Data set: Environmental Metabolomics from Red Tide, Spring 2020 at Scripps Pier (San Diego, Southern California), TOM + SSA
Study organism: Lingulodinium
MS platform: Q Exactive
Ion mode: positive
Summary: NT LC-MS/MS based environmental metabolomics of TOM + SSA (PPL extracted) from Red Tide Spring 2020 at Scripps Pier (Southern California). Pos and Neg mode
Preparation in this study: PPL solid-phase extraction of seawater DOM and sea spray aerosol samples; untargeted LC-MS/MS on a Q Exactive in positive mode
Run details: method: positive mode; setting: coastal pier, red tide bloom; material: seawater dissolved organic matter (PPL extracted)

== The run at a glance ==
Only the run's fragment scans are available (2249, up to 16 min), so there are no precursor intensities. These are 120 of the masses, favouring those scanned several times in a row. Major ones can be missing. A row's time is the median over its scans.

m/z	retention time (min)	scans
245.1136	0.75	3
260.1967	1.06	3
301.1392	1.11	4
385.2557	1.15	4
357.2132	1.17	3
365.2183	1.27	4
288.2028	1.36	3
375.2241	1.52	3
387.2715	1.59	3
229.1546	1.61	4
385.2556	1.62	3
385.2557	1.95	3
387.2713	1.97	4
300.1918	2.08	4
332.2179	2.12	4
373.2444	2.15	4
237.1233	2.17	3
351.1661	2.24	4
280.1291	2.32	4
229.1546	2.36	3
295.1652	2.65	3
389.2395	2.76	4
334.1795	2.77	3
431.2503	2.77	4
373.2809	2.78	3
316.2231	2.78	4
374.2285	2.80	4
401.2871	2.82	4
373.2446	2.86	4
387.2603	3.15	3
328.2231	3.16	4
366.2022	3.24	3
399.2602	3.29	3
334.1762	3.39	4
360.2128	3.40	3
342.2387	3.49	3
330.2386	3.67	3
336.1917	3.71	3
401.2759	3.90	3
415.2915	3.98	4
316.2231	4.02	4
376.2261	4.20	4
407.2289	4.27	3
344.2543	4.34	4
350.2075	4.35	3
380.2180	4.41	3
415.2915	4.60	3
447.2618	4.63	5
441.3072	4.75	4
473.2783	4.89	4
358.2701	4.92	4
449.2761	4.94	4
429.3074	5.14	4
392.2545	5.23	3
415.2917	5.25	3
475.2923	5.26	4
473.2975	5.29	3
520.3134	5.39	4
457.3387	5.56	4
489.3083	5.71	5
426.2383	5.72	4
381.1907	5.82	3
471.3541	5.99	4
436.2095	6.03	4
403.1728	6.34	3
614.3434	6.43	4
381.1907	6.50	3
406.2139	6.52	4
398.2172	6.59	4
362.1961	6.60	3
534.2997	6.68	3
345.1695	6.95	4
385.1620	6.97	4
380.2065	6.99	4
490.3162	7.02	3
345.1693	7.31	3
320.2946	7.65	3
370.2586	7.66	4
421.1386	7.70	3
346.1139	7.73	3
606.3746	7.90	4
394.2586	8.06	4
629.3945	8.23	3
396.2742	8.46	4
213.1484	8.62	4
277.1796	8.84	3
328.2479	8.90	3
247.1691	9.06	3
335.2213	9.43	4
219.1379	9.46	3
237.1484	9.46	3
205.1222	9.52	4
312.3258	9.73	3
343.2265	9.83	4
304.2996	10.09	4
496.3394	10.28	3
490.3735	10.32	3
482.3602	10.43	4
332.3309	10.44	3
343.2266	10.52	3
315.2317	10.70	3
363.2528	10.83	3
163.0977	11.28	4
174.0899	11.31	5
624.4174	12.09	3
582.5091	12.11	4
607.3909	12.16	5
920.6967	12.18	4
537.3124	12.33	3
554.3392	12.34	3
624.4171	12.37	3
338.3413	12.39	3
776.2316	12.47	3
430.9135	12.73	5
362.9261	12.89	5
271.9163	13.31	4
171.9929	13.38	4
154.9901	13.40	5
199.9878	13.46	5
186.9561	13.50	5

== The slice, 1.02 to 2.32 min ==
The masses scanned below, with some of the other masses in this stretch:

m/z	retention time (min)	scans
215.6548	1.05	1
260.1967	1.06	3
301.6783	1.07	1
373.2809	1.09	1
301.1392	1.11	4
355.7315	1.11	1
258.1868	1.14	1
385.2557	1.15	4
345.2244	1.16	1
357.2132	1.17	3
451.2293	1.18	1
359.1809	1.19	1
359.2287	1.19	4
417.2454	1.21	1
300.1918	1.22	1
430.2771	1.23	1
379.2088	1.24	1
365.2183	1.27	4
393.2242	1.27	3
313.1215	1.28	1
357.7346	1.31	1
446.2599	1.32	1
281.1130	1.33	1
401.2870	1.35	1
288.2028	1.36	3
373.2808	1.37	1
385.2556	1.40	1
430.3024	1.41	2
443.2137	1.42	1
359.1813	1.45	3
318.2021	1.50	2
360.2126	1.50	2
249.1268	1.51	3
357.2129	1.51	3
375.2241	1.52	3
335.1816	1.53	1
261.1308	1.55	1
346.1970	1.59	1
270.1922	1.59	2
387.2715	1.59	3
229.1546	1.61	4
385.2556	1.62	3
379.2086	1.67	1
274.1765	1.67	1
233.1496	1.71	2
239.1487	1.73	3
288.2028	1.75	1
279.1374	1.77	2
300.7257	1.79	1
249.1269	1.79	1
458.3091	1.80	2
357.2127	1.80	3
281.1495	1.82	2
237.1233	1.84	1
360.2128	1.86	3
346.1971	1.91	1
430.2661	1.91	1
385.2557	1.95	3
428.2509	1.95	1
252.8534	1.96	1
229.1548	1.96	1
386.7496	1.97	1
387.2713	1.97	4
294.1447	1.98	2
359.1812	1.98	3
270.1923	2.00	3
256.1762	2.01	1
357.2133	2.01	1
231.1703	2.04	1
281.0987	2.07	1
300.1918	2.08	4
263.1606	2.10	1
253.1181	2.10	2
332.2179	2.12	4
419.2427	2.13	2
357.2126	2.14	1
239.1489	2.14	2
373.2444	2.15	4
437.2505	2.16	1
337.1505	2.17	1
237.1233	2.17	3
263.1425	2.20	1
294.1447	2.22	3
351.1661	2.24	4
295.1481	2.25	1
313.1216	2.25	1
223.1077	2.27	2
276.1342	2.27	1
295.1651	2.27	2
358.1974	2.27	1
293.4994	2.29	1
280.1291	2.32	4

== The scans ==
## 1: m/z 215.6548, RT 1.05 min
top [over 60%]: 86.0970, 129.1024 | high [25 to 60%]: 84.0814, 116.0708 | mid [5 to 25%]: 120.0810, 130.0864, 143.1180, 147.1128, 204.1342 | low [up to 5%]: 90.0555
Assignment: No formula scored well. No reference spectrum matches.

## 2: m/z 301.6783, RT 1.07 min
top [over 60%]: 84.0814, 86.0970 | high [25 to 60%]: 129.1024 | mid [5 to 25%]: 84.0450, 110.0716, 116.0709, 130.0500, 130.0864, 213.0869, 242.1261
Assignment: By mass alone: 86.0970 C5H12N+, 84.0814 C5H10N+, 84.0450 C4H6NO+. No formula scored well. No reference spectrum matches.

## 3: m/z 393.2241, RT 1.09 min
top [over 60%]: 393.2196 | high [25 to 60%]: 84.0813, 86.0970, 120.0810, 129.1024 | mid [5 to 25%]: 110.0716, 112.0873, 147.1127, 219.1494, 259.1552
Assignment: Ranked ion formulas (unconfirmed): C18H29N6O4+, score 0.67. The first would be C18H28N6O4 as [M+H]+. Under C18H29N6O4+: peaks explained: 259.1552 C14H19N4O+, 219.1494 C13H19N2O+, 147.1127 C6H15N2O2+, 112.0873 C5H10N3+, 110.0716 C5H8N3+, 86.0970 C5H12N+, 84.0813 C5H10N+. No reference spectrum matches.

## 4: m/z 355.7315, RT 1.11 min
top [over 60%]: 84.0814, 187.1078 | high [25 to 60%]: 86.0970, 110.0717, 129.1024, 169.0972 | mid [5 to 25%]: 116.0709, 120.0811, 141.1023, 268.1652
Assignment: By mass alone: 141.1023 C7H13N2O+, 116.0709 C5H10NO2+, 110.0717 C5H8N3+, 86.0970 C5H12N+, 84.0814 C5H10N+. No formula scored well. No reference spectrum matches.

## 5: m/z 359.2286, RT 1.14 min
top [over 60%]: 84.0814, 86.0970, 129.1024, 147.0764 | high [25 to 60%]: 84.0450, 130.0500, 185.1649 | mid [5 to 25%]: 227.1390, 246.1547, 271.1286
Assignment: By mass alone: 147.0764 C5H11N2O3+, 130.0500 C5H8NO3+, 86.0970 C5H12N+, 84.0814 C5H10N+, 84.0450 C4H6NO+. Ranked ion formulas (unconfirmed): C16H31N4O5+, score 0.39. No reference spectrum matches.

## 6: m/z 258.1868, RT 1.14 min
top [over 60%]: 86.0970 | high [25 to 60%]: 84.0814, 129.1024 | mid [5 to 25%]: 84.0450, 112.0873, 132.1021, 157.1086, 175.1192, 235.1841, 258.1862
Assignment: By mass alone: 86.0970 C5H12N+. No formula scored well. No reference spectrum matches.

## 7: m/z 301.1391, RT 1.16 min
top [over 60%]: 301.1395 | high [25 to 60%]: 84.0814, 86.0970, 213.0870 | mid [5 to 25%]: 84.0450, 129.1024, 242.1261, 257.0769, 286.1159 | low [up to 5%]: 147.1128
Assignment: Likely formula C13H20N2O6 ([M+H]+, ion C13H21N2O6+). Confidence 0.80.
Peak assignments:
301.1395 = C13H21N2O6+ precursor
286.1159 = C12H18N2O6+•
257.0769 = C10H13N2O6+ (loss of C3H8)
242.1261 = C11H18N2O4+•
213.0870 = C9H13N2O4+ (loss of C4H8O2)
147.1128 = C6H15N2O2+
86.0970 = C5H12N+
84.0814 = C5H10N+
84.0450 = C4H6NO+

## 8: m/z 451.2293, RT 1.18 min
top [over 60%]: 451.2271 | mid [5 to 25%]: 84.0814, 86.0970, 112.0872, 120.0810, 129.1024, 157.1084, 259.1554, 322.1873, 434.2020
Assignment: Neutral losses: C5H7NO3 to 322.1873. By mass alone: 157.1084 C6H13N4O+, 112.0872 C5H10N3+, 86.0970 C5H12N+, 84.0814 C5H10N+. Ranked ion formulas (unconfirmed): C20H31N6O6+, score 0.23. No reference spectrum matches.

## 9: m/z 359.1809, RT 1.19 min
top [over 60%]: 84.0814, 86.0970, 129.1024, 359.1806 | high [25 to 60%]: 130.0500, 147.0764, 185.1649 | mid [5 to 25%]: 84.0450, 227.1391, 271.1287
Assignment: Best ion formula, uncertain: C16H27N2O7+. This spectrum alone may not be enough to confirm it. Confidence 0.56.
Ranked candidates for C16H26N2O7 [M+H]+:
CCC(C)C(NC(=O)C(=O)CCC(=O)O)C(=O)NC(C(=O)O)C(C)C (in silico) 0.12
something else 0.88
Peak assignments:
359.1806 = C16H27N2O7+ precursor
271.1287 = C12H19N2O5+ (loss of C4H8O2)
227.1391 = C11H19N2O3+
185.1649 = C10H21N2O+
147.0764 = C5H11N2O3+
130.0500 = C5H8NO3+
86.0970 = C5H12N+
84.0814 = C5H10N+
84.0450 = C4H6NO+

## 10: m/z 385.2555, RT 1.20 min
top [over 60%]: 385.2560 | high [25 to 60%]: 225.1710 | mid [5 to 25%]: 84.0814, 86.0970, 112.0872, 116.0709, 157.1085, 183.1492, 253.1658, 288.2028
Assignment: [M+H]+ of C17H32N6O4; a weak lead is Arg-Ile-Pro, CCC(C)C(NC(=O)C(N)CCCN=C(N)N)C(=O)N1CCCC1C(=O)O or something close to it. Confidence 0.50. Likely class: Carboxylic acids and derivatives.
Ranked candidates for C17H32N6O4 [M+H]+:
Arg-Ile-Pro, CCC(C)C(NC(=O)C(N)CCCN=C(N)N)C(=O)N1CCCC1C(=O)O 0.11
Arg-Leu-Pro, CC(C)CC(NC(=O)C(N)CCCN=C(N)N)C(=O)N1CCCC1C(=O)O 0.03
something else 0.86
Peak assignments:
385.2560 = C17H33N6O4+ precursor
288.2028 = C12H26N5O3+ (loss of C5H7NO)
253.1658 = C12H21N4O2+
225.1710 = C11H21N4O+
183.1492 = C10H19N2O+
157.1085 = C6H13N4O+
116.0709 = C5H10NO2+
112.0872 = C5H10N3+
86.0970 = C5H12N+
84.0814 = C5H10N+

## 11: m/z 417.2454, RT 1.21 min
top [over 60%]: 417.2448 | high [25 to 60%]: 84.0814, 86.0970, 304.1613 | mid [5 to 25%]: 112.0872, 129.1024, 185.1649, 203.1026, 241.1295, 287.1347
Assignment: [M+H]+ of C17H32N6O6; a weak lead is isoleucylglutamylarginine, CCC(C)C(N)C(=O)NC(CCC(=O)O)C(=O)NC(CCCN=C(N)N)C(=O)O or something close to it. Confidence 0.50.
Peak assignments:
417.2448 = C17H33N6O6+ precursor
304.1613 = C11H22N5O5+
287.1347 = C11H19N4O5+
241.1295 = C10H17N4O3+
203.1026 = C8H15N2O4+
185.1649 = C10H21N2O+
112.0872 = C5H10N3+
86.0970 = C5H12N+
84.0814 = C5H10N+

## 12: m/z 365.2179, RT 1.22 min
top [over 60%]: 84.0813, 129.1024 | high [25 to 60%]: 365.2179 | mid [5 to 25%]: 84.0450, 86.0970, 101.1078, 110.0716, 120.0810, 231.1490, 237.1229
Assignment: [M+H]+ of C18H28N4O4; a weak lead is Lys-Ala-Phe, CC(NC(=O)C(N)CCCCN)C(=O)NC(Cc1ccccc1)C(=O)O or something close to it. Confidence 0.54.
Peak assignments:
365.2179 = C18H29N4O4+ precursor
237.1229 = C12H17N2O3+
231.1490 = C14H19N2O+
110.0716 = C5H8N3+
101.1078 = C5H13N2+
86.0970 = C5H12N+
84.0813 = C5H10N+
84.0450 = C4H6NO+

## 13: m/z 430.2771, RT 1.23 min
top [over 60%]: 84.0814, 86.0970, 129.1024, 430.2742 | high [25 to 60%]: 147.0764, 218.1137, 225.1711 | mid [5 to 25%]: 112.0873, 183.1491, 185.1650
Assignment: By mass alone: 147.0764 C5H11N2O3+, 112.0873 C5H10N3+, 86.0970 C5H12N+, 84.0814 C5H10N+. No formula scored well. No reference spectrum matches.

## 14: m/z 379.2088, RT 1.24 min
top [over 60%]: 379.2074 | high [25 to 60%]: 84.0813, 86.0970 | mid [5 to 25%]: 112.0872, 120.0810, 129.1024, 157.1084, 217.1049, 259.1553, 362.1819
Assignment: [M+H]+ of C17H26N6O4; a weak lead is Arg-Gly-Phe, NC(N)=NCCCC(N)C(=O)NCC(=O)NC(Cc1ccccc1)C(=O)O or something close to it. Confidence 0.52.
Ranked candidates for C17H26N6O4 [M+H]+:
Arg-Gly-Phe, NC(N)=NCCCC(N)C(=O)NCC(=O)NC(Cc1ccccc1)C(=O)O 0.27
Gly-Arg-Phe, NCC(=O)NC(CCCN=C(N)N)C(=O)NC(Cc1ccccc1)C(=O)O 0.04
something else 0.69
Peak assignments:
379.2074 = C17H27N6O4+ precursor
362.1819 = C17H24N5O4+ (loss of NH3)
259.1553 = C14H19N4O+
217.1049 = C6H13N6O3+
157.1084 = C6H13N4O+
112.0872 = C5H10N3+
86.0970 = C5H12N+
84.0813 = C5H10N+

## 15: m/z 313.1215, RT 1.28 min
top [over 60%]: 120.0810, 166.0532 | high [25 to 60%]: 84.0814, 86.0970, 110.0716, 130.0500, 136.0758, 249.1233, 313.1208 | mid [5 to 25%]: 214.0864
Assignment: [M+H]+ of C14H20N2O4S; a weak lead is CS(=O)CCC(NC(=O)C(N)Cc1ccccc1)C(=O)O or something close to it. Confidence 0.65. Likely class: Carboxylic acids and derivatives.
Peak assignments:
313.1208 = C14H21N2O4S+ precursor
249.1233 = C13H17N2O3+ (loss of CH4OS)
214.0864 = C13H12NO2+
166.0532 = C5H12NO3S+
136.0758 = C8H10NO+
130.0500 = C5H8NO3+
86.0970 = C5H12N+
84.0814 = C5H10N+

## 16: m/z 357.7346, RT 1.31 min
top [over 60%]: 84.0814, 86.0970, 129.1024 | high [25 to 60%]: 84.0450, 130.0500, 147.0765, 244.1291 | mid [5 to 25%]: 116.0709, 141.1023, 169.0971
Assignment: By mass alone: 147.0765 C5H11N2O3+, 141.1023 C7H13N2O+, 130.0500 C5H8NO3+, 116.0709 C5H10NO2+, 86.0970 C5H12N+. No formula scored well. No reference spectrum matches.

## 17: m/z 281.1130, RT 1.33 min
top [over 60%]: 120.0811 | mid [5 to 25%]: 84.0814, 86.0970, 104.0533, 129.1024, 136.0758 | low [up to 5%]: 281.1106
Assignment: Likely H-phe-asp-oh, NC(Cc1ccccc1)C(=O)NC(CC(=O)O)C(=O)O or a close isomer (C13H16N2O5, [M+H]+). Confidence 0.71.
Peak assignments:
281.1106 = C13H17N2O5+ precursor
136.0758 = C8H10NO+
86.0970 = C5H12N+
84.0814 = C5H10N+

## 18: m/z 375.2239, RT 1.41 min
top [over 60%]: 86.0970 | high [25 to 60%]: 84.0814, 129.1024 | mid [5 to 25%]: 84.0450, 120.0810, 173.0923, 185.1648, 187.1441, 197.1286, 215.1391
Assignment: Best ion formula, uncertain: C16H31N4O6+. A better scan would help confirm this. Confidence 0.81.
Ranked candidates for C16H30N4O6 [M+H]+:
Lys-Asp-Ile, CCC(C)C(NC(=O)C(CC(=O)O)NC(=O)C(N)CCCCN)C(=O)O 0.10
something else 0.90
Peak assignments:
215.1391 = C10H19N2O3+
197.1286 = C10H17N2O2+
187.1441 = C9H19N2O2+
185.1648 = C10H21N2O+
173.0923 = C7H13N2O3+
86.0970 = C5H12N+
84.0814 = C5H10N+
84.0450 = C4H6NO+

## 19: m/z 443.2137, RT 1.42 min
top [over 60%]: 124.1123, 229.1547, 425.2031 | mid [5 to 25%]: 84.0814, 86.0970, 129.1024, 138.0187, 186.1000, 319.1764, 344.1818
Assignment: Best ion formula, uncertain: C19H31N4O8+. This ion alone may not settle the call. Confidence 0.53.
Peak assignments:
425.2031 = C19H29N4O7+ (loss of H2O)
344.1818 = C15H26N3O6+ (loss of C4H5NO2)
229.1547 = C11H21N2O3+
138.0187 = C6H4NO3+
124.1123 = C8H14N+
86.0970 = C5H12N+
84.0814 = C5H10N+

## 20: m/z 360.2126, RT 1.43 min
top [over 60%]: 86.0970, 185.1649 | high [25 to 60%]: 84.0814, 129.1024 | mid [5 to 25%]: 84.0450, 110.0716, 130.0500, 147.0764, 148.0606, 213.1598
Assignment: Likely formula C16H29N3O6 ([M+H]+, ion C16H30N3O6+). Confidence 0.95. Likely class: Polypeptides.
Ranked candidates for C16H29N3O6 [M+H]+:
Leu-Val-Glu, CC(C)CC(N)C(=O)NC(C(=O)NC(CCC(=O)O)C(=O)O)C(C)C 0.18
Ile-Val-Glu, CCC(C)C(N)C(=O)NC(C(=O)NC(CCC(=O)O)C(=O)O)C(C)C 0.09
Val-Leu-Glu, CC(C)CC(NC(=O)C(N)C(C)C)C(=O)NC(CCC(=O)O)C(=O)O 0.04
something else 0.69
Peak assignments:
213.1598 = C11H21N2O2+
185.1649 = C10H21N2O+
148.0606 = C5H10NO4+
147.0764 = C5H11N2O3+
130.0500 = C5H8NO3+
110.0716 = C5H8N3+
86.0970 = C5H12N+
84.0814 = C5H10N+
84.0450 = C4H6NO+

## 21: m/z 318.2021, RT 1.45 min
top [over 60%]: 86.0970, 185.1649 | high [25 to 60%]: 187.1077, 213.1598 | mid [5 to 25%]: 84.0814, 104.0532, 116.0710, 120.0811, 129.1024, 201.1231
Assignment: [M+H]+ of C14H27N3O5; a weak lead is Ile-Ser-Val, CCC(C)C(N)C(=O)NC(CO)C(=O)NC(C(=O)O)C(C)C or something close to it. Confidence 0.50. Likely class: Polypeptides.
Peak assignments:
213.1598 = C11H21N2O2+
201.1231 = C9H17N2O3+
187.1077 = C8H15N2O3+
185.1649 = C10H21N2O+
116.0710 = C5H10NO2+
86.0970 = C5H12N+
84.0814 = C5H10N+

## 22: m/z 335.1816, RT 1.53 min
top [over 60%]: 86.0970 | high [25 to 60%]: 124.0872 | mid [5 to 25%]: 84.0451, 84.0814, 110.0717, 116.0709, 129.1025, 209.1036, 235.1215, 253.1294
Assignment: By mass alone: 124.0872 C6H10N3+, 116.0709 C5H10NO2+, 110.0717 C5H8N3+, 86.0970 C5H12N+, 84.0814 C5H10N+. No formula scored well. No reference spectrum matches.

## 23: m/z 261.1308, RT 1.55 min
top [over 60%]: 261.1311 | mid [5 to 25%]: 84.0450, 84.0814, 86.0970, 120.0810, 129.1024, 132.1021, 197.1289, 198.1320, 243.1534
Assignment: By mass alone: 132.1021 C6H14NO2+, 86.0970 C5H12N+, 84.0814 C5H10N+, 84.0450 C4H6NO+. No formula scored well. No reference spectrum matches.

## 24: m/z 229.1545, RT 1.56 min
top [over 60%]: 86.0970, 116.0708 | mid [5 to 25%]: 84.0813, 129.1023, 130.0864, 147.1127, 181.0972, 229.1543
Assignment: [M+H]+ of C11H20N2O3; a weak lead is H-Ile-Pro-OH, CCC(C)C(N)C(=O)N1CCCC1C(=O)O or something close to it. Confidence 0.50. Likely class: Carboxylic acids and derivatives.
Ranked candidates for C11H20N2O3 [M+H]+:
H-Ile-Pro-OH, CCC(C)C(N)C(=O)N1CCCC1C(=O)O 0.18
Leucylproline, CC(C)CC(N)C(=O)N1CCCC1C(=O)O 0.14
something else 0.68
Peak assignments:
229.1543 = C11H21N2O3+ precursor
181.0972 = C9H13N2O2+
147.1127 = C6H15N2O2+ (loss of C5H6O)
130.0864 = C6H12NO2+ (loss of C5H9NO)
116.0708 = C5H10NO2+
86.0970 = C5H12N+
84.0813 = C5H10N+

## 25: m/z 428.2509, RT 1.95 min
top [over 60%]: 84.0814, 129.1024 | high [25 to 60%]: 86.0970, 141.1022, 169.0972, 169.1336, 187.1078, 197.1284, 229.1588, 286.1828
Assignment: By mass alone: 169.1336 C9H17N2O+, 169.0972 C8H13N2O2+, 141.1022 C7H13N2O+, 86.0970 C5H12N+, 84.0814 C5H10N+. No formula scored well. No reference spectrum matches.

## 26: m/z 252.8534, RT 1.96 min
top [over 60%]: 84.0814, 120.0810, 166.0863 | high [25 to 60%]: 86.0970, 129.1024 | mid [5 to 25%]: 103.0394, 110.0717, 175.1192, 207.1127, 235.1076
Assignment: No formula scored well. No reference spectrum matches.

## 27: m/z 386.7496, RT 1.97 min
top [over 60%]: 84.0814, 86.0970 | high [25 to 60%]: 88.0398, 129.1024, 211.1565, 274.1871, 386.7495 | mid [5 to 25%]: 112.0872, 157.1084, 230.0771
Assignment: By mass alone: 157.1084 C6H13N4O+, 112.0872 C5H10N3+, 88.0398 C3H6NO2+, 86.0970 C5H12N+, 84.0814 C5H10N+. No formula scored well. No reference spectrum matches.

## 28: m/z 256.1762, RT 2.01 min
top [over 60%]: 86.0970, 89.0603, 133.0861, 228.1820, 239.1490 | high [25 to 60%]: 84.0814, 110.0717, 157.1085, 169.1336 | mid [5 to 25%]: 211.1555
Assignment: Best ion formula, uncertain: C10H26NO6+. Confidence 0.68.
Peak assignments:
239.1490 = C10H23O6+ (loss of NH3)
133.0861 = C6H13O3+
89.0603 = C4H9O2+
86.0970 = C5H12N+
84.0814 = C5H10N+

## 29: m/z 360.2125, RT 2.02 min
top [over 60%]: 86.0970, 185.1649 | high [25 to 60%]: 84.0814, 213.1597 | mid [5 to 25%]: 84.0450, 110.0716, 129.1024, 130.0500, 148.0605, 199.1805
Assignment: Likely formula C16H29N3O6 ([M+H]+, ion C16H30N3O6+). Confidence 0.97. Likely class: Polypeptides.
Ranked candidates for C16H29N3O6 [M+H]+:
Leu-Val-Glu, CC(C)CC(N)C(=O)NC(C(=O)NC(CCC(=O)O)C(=O)O)C(C)C 0.18
Ile-Val-Glu, CCC(C)C(N)C(=O)NC(C(=O)NC(CCC(=O)O)C(=O)O)C(C)C 0.09
Val-Leu-Glu, CC(C)CC(NC(=O)C(N)C(C)C)C(=O)NC(CCC(=O)O)C(=O)O 0.04
something else 0.69
Peak assignments:
213.1597 = C11H21N2O2+
199.1805 = C11H23N2O+
185.1649 = C10H21N2O+
148.0605 = C5H10NO4+
130.0500 = C5H8NO3+
110.0716 = C5H8N3+
86.0970 = C5H12N+
84.0814 = C5H10N+
84.0450 = C4H6NO+

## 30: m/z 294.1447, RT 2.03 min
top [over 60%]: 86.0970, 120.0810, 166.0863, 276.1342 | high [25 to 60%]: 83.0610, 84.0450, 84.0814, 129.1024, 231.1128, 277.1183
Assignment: [M+H]+ of C14H19N3O4; a weak lead is Gln-Phe, NC(=O)CCC(N)C(=O)NC(Cc1ccccc1)C(=O)O or something close to it. Confidence 0.52. Likely class: Carboxylic acids and derivatives.
Ranked candidates for C14H19N3O4 [M+H]+:
Gln-Phe, NC(=O)CCC(N)C(=O)NC(Cc1ccccc1)C(=O)O 0.42
Phe-Gln, NC(=O)CCC(NC(=O)C(N)Cc1ccccc1)C(=O)O 0.03
something else 0.55
Peak assignments:
277.1183 = C14H17N2O4+ (loss of NH3)
276.1342 = C14H18N3O3+ (loss of H2O)
231.1128 = C13H15N2O2+ (loss of CH5NO2)
166.0863 = C9H12NO2+
86.0970 = C5H12N+
84.0814 = C5H10N+
84.0450 = C4H6NO+
83.0610 = C4H7N2+

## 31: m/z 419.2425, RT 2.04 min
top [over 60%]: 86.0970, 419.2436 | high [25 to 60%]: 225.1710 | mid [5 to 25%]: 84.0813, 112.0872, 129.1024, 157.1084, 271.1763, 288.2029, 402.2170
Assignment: Neutral losses: NH3 to 402.2170. By mass alone: 157.1084 C6H13N4O+, 112.0872 C5H10N3+, 86.0970 C5H12N+, 84.0813 C5H10N+. Ranked ion formulas (unconfirmed): C17H35N6O4S+, score 0.23. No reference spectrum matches.

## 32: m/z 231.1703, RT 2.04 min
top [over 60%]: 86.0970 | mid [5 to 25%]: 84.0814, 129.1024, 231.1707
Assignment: [M+H]+ of C11H22N2O3; a weak lead is H-Ile-Val-OH, CCC(C)C(N)C(=O)NC(C(=O)O)C(C)C or something close to it. Confidence 0.50. Likely class: Carboxylic acids and derivatives.
Peak assignments:
231.1707 = C11H23N2O3+ precursor
86.0970 = C5H12N+
84.0814 = C5H10N+

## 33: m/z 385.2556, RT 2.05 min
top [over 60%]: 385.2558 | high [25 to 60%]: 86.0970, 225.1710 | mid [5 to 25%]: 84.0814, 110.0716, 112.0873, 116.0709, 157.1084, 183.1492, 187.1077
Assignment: [M+H]+ of C17H32N6O4; a weak lead is Arg-Ile-Pro, CCC(C)C(NC(=O)C(N)CCCN=C(N)N)C(=O)N1CCCC1C(=O)O or something close to it. Confidence 0.50.
Ranked candidates for C17H32N6O4 [M+H]+:
Arg-Ile-Pro, CCC(C)C(NC(=O)C(N)CCCN=C(N)N)C(=O)N1CCCC1C(=O)O 0.11
Arg-Leu-Pro, CC(C)CC(NC(=O)C(N)CCCN=C(N)N)C(=O)N1CCCC1C(=O)O 0.03
something else 0.86
Peak assignments:
385.2558 = C17H33N6O4+ precursor
225.1710 = C11H21N4O+
187.1077 = C8H15N2O3+
183.1492 = C10H19N2O+
157.1084 = C6H13N4O+
116.0709 = C5H10NO2+
112.0873 = C5H10N3+
110.0716 = C5H8N3+
86.0970 = C5H12N+
84.0814 = C5H10N+

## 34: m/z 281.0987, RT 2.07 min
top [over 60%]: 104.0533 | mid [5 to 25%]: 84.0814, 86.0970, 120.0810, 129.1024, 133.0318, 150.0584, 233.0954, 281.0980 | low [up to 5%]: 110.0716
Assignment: Likely H-met-met-oh, CSCCC(N)C(=O)NC(CCSC)C(=O)O or a close isomer (C10H20N2O3S2, [M+H]+). Confidence 0.74. Likely class: Carboxylic acids and derivatives.
Peak assignments:
281.0980 = C10H21N2O3S2+ precursor
233.0954 = C9H17N2O3S+ (loss of CH4S)
150.0584 = C5H12NO2S+
133.0318 = C5H9O2S+
104.0533 = C4H10NS+
86.0970 = C5H12N+
84.0814 = C5H10N+

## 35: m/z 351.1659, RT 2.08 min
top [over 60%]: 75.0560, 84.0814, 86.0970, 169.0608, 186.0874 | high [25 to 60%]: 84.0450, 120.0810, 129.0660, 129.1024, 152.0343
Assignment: Likely Gly-Gln-Phe, NCC(=O)NC(CCC(N)=O)C(=O)NC(Cc1ccccc1)C(=O)O or a close isomer (C16H22N4O5, [M+H]+). Confidence 0.74. Likely class: Carboxylic acids and derivatives.
Peak assignments:
186.0874 = C7H12N3O3+
169.0608 = C7H9N2O3+
152.0343 = C7H6NO3+
129.0660 = C5H9N2O2+
86.0970 = C5H12N+
84.0814 = C5H10N+
84.0450 = C4H6NO+
75.0560 = C2H7N2O+

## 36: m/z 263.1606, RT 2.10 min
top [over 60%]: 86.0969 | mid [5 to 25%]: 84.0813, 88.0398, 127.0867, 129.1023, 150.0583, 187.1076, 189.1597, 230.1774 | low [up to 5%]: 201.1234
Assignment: By mass alone: 127.0867 C6H11N2O+, 88.0398 C3H6NO2+, 86.0969 C5H12N+, 84.0813 C5H10N+. Ranked ion formulas (unconfirmed): C11H23N2O5+, score 0.09. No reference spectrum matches.

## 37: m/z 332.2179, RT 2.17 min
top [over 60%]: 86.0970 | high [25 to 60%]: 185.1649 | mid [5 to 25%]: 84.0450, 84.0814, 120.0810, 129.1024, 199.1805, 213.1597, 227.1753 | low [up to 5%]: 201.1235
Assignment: Likely formula C15H29N3O5 ([M+H]+, ion C15H30N3O5+). Confidence 0.96. Likely class: Polypeptides.
Ranked candidates for C15H29N3O5 [M+H]+:
Ile-Ile-Ser, CCC(C)C(N)C(=O)NC(C(=O)NC(CO)C(=O)O)C(C)CC 0.09
Ile-Leu-Ser, CCC(C)C(N)C(=O)NC(CC(C)C)C(=O)NC(CO)C(=O)O 0.08
Leu-Ile-Ser, CCC(C)C(NC(=O)C(N)CC(C)C)C(=O)NC(CO)C(=O)O 0.07
Leu-Leu-Ser, CC(C)CC(N)C(=O)NC(CC(C)C)C(=O)NC(CO)C(=O)O 0.05
something else 0.71
Peak assignments:
227.1753 = C12H23N2O2+
213.1597 = C11H21N2O2+
201.1235 = C9H17N2O3+
199.1805 = C11H23N2O+
185.1649 = C10H21N2O+
86.0970 = C5H12N+
84.0814 = C5H10N+
84.0450 = C4H6NO+

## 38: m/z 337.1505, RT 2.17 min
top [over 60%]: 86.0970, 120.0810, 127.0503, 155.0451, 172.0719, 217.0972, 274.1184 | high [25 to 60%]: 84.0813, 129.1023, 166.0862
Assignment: [M+H]+ of C15H20N4O5; a weak lead is Gly-Asn-Phe, NCC(=O)NC(CC(N)=O)C(=O)NC(Cc1ccccc1)C(=O)O or something close to it. Confidence 0.66. Likely class: Carboxylic acids and derivatives.
Peak assignments:
274.1184 = C14H16N3O3+ (loss of CH5NO2)
217.0972 = C12H13N2O2+
172.0719 = C6H10N3O3+
166.0862 = C9H12NO2+
155.0451 = C6H7N2O3+
127.0503 = C5H7N2O2+
86.0970 = C5H12N+
84.0813 = C5H10N+

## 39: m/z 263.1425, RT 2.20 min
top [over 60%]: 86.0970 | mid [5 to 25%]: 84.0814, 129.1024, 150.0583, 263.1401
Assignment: Likely Leu-met, CSCCC(NC(=O)C(N)CC(C)C)C(=O)O or a close isomer (C11H22N2O3S, [M+H]+). Confidence 0.74. Likely class: Carboxylic acids and derivatives.
Ranked candidates for C11H22N2O3S [M+H]+:
Leu-met, CSCCC(NC(=O)C(N)CC(C)C)C(=O)O 0.19
H-Ile-Met-OH, CCC(C)C(N)C(=O)NC(CCSC)C(=O)O 0.10
something else 0.71
Peak assignments:
263.1401 = C11H23N2O3S+ precursor
150.0583 = C5H12NO2S+
86.0970 = C5H12N+
84.0814 = C5H10N+

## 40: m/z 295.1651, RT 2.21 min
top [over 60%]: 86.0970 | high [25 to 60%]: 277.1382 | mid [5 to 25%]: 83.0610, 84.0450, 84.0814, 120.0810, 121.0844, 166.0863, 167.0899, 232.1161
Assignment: [M+H]+ of C15H22N2O4; a weak lead is H-Leu-Tyr-OH, CC(C)CC(N)C(=O)NC(Cc1ccc(O)cc1)C(=O)O or something close to it. Confidence 0.52. Likely class: Carboxylic acids and derivatives.
Peak assignments:
166.0863 = C9H12NO2+
86.0970 = C5H12N+
84.0814 = C5H10N+
84.0450 = C4H6NO+
83.0610 = C4H7N2+

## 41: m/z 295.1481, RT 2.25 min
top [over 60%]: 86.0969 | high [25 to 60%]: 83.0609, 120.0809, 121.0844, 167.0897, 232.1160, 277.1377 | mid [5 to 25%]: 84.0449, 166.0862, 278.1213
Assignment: [M+H]+ of C14H19N3O4; a weak lead is Gln-Phe, NC(=O)CCC(N)C(=O)NC(Cc1ccccc1)C(=O)O or something close to it. What was isolated is the M+1 isotope of that ion. Confidence 0.62.

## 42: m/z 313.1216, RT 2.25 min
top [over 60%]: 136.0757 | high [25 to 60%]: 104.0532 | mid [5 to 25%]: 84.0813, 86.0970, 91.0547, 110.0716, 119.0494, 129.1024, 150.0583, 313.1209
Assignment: [M+H]+ of C14H20N2O4S; a weak lead is Tyr-Met, CSCCC(NC(=O)C(N)Cc1ccc(O)cc1)C(=O)O or something close to it. Confidence 0.64. Likely class: Carboxylic acids and derivatives.
Peak assignments:
313.1209 = C14H21N2O4S+ precursor
150.0583 = C5H12NO2S+
136.0757 = C8H10NO+
119.0494 = C8H7O+
104.0532 = C4H10NS+
91.0547 = C7H7+
86.0970 = C5H12N+
84.0813 = C5H10N+

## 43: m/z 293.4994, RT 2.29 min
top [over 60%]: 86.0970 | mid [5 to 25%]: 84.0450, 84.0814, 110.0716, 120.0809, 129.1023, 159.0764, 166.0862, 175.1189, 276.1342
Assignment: By mass alone: 86.0970 C5H12N+, 84.0814 C5H10N+, 84.0450 C4H6NO+. No formula scored well. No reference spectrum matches.

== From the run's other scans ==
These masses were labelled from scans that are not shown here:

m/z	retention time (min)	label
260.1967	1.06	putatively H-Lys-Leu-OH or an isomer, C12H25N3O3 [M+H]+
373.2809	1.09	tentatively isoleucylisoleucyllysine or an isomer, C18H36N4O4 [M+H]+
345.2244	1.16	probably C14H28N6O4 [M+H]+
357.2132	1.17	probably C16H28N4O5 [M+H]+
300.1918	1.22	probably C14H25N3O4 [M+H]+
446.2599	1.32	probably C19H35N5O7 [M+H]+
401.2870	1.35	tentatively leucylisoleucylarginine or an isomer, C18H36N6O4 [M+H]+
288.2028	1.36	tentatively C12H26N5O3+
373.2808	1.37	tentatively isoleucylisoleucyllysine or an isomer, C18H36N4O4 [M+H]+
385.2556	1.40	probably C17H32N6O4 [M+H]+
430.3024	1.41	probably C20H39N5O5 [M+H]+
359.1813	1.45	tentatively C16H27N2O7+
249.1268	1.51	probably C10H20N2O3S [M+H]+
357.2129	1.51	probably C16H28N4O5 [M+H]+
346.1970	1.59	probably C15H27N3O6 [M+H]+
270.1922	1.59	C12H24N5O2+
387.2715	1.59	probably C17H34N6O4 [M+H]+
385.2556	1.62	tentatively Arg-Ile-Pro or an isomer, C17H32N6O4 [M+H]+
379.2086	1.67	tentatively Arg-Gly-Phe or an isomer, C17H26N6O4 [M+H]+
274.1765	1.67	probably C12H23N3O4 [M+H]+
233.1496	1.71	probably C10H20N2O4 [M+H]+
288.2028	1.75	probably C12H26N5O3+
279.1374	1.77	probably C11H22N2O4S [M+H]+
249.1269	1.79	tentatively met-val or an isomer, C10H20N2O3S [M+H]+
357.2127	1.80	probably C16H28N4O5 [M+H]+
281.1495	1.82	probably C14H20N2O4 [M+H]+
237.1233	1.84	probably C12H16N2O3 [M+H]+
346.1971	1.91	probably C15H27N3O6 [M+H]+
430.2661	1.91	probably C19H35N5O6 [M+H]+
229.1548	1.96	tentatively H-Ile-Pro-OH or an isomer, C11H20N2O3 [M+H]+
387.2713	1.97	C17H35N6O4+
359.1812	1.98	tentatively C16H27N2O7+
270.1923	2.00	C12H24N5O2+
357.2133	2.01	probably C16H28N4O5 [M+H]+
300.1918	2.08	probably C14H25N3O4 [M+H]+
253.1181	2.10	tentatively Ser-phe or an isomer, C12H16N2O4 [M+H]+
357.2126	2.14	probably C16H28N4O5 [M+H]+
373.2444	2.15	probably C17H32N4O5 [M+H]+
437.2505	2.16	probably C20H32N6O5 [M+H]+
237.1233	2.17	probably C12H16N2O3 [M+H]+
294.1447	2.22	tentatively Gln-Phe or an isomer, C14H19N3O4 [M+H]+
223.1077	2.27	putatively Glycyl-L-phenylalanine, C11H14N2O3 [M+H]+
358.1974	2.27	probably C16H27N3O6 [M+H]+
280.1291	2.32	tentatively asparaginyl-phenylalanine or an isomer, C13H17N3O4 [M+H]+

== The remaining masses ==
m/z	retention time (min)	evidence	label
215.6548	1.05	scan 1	unassigned
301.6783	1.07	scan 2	unassigned
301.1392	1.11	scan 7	probably C13H20N2O6 [M+H]+
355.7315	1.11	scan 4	unassigned
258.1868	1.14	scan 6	unassigned
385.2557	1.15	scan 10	tentatively Arg-Ile-Pro or an isomer, C17H32N6O4 [M+H]+
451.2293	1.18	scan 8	unassigned
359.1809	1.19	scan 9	tentatively C16H27N2O7+
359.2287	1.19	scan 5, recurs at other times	unassigned (perhaps background, or a peak's tail)
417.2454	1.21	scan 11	tentatively isoleucylglutamylarginine or an isomer, C17H32N6O6 [M+H]+
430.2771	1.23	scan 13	unassigned
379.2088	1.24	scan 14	tentatively Arg-Gly-Phe or an isomer, C17H26N6O4 [M+H]+
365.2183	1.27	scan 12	tentatively Lys-Ala-Phe or an isomer, C18H28N4O4 [M+H]+
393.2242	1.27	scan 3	unassigned
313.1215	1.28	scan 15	tentatively CS(=O)CCC(NC(=O)C(N)Cc1ccccc1)C(=O)O or an isomer, C14H20N2O4S [M+H]+
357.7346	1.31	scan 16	unassigned
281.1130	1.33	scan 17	likely H-phe-asp-oh or an isomer, C13H16N2O5 [M+H]+
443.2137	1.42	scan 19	tentatively C19H31N4O8+
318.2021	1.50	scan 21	tentatively Ile-Ser-Val or an isomer, C14H27N3O5 [M+H]+
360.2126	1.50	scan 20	probably C16H29N3O6 [M+H]+
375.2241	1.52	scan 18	tentatively C16H31N4O6+
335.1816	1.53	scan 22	unassigned
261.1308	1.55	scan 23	unassigned
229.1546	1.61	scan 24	tentatively H-Ile-Pro-OH or an isomer, C11H20N2O3 [M+H]+
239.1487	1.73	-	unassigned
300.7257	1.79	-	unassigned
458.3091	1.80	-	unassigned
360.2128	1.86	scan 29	probably C16H29N3O6 [M+H]+
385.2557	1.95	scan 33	tentatively Arg-Ile-Pro or an isomer, C17H32N6O4 [M+H]+
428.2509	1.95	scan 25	unassigned
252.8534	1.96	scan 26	unassigned
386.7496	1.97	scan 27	unassigned
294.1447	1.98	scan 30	tentatively Gln-Phe or an isomer, C14H19N3O4 [M+H]+
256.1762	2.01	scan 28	tentatively C10H26NO6+
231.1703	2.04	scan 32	tentatively H-Ile-Val-OH or an isomer, C11H22N2O3 [M+H]+
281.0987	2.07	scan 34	likely H-met-met-oh or an isomer, C10H20N2O3S2 [M+H]+
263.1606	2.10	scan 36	unassigned
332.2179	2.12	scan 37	probably C15H29N3O5 [M+H]+
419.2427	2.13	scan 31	unassigned
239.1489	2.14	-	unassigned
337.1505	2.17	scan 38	tentatively Gly-Asn-Phe or an isomer, C15H20N4O5 [M+H]+
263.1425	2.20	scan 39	likely Leu-met or an isomer, C11H22N2O3S [M+H]+
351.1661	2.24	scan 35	likely Gly-Gln-Phe or an isomer, C16H22N4O5 [M+H]+
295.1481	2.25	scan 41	perhaps an isotope peak of C14H20N3O4+
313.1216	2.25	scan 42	tentatively Tyr-Met or an isomer, C14H20N2O4S [M+H]+
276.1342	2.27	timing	probably [M+H-H2O]+ of the molecule that gives 294.1447 (tentatively Gln-Phe or an isomer)
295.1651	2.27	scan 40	tentatively H-Leu-Tyr-OH or an isomer, C15H22N2O4 [M+H]+
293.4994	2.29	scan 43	unassigned

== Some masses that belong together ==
- At 2.22 min, 2 masses probably come from one molecule, tentatively Gln-Phe or an isomer (C14H19N3O4): 294.1447 [M+H]+ and 276.1342 [M+H-H2O]+.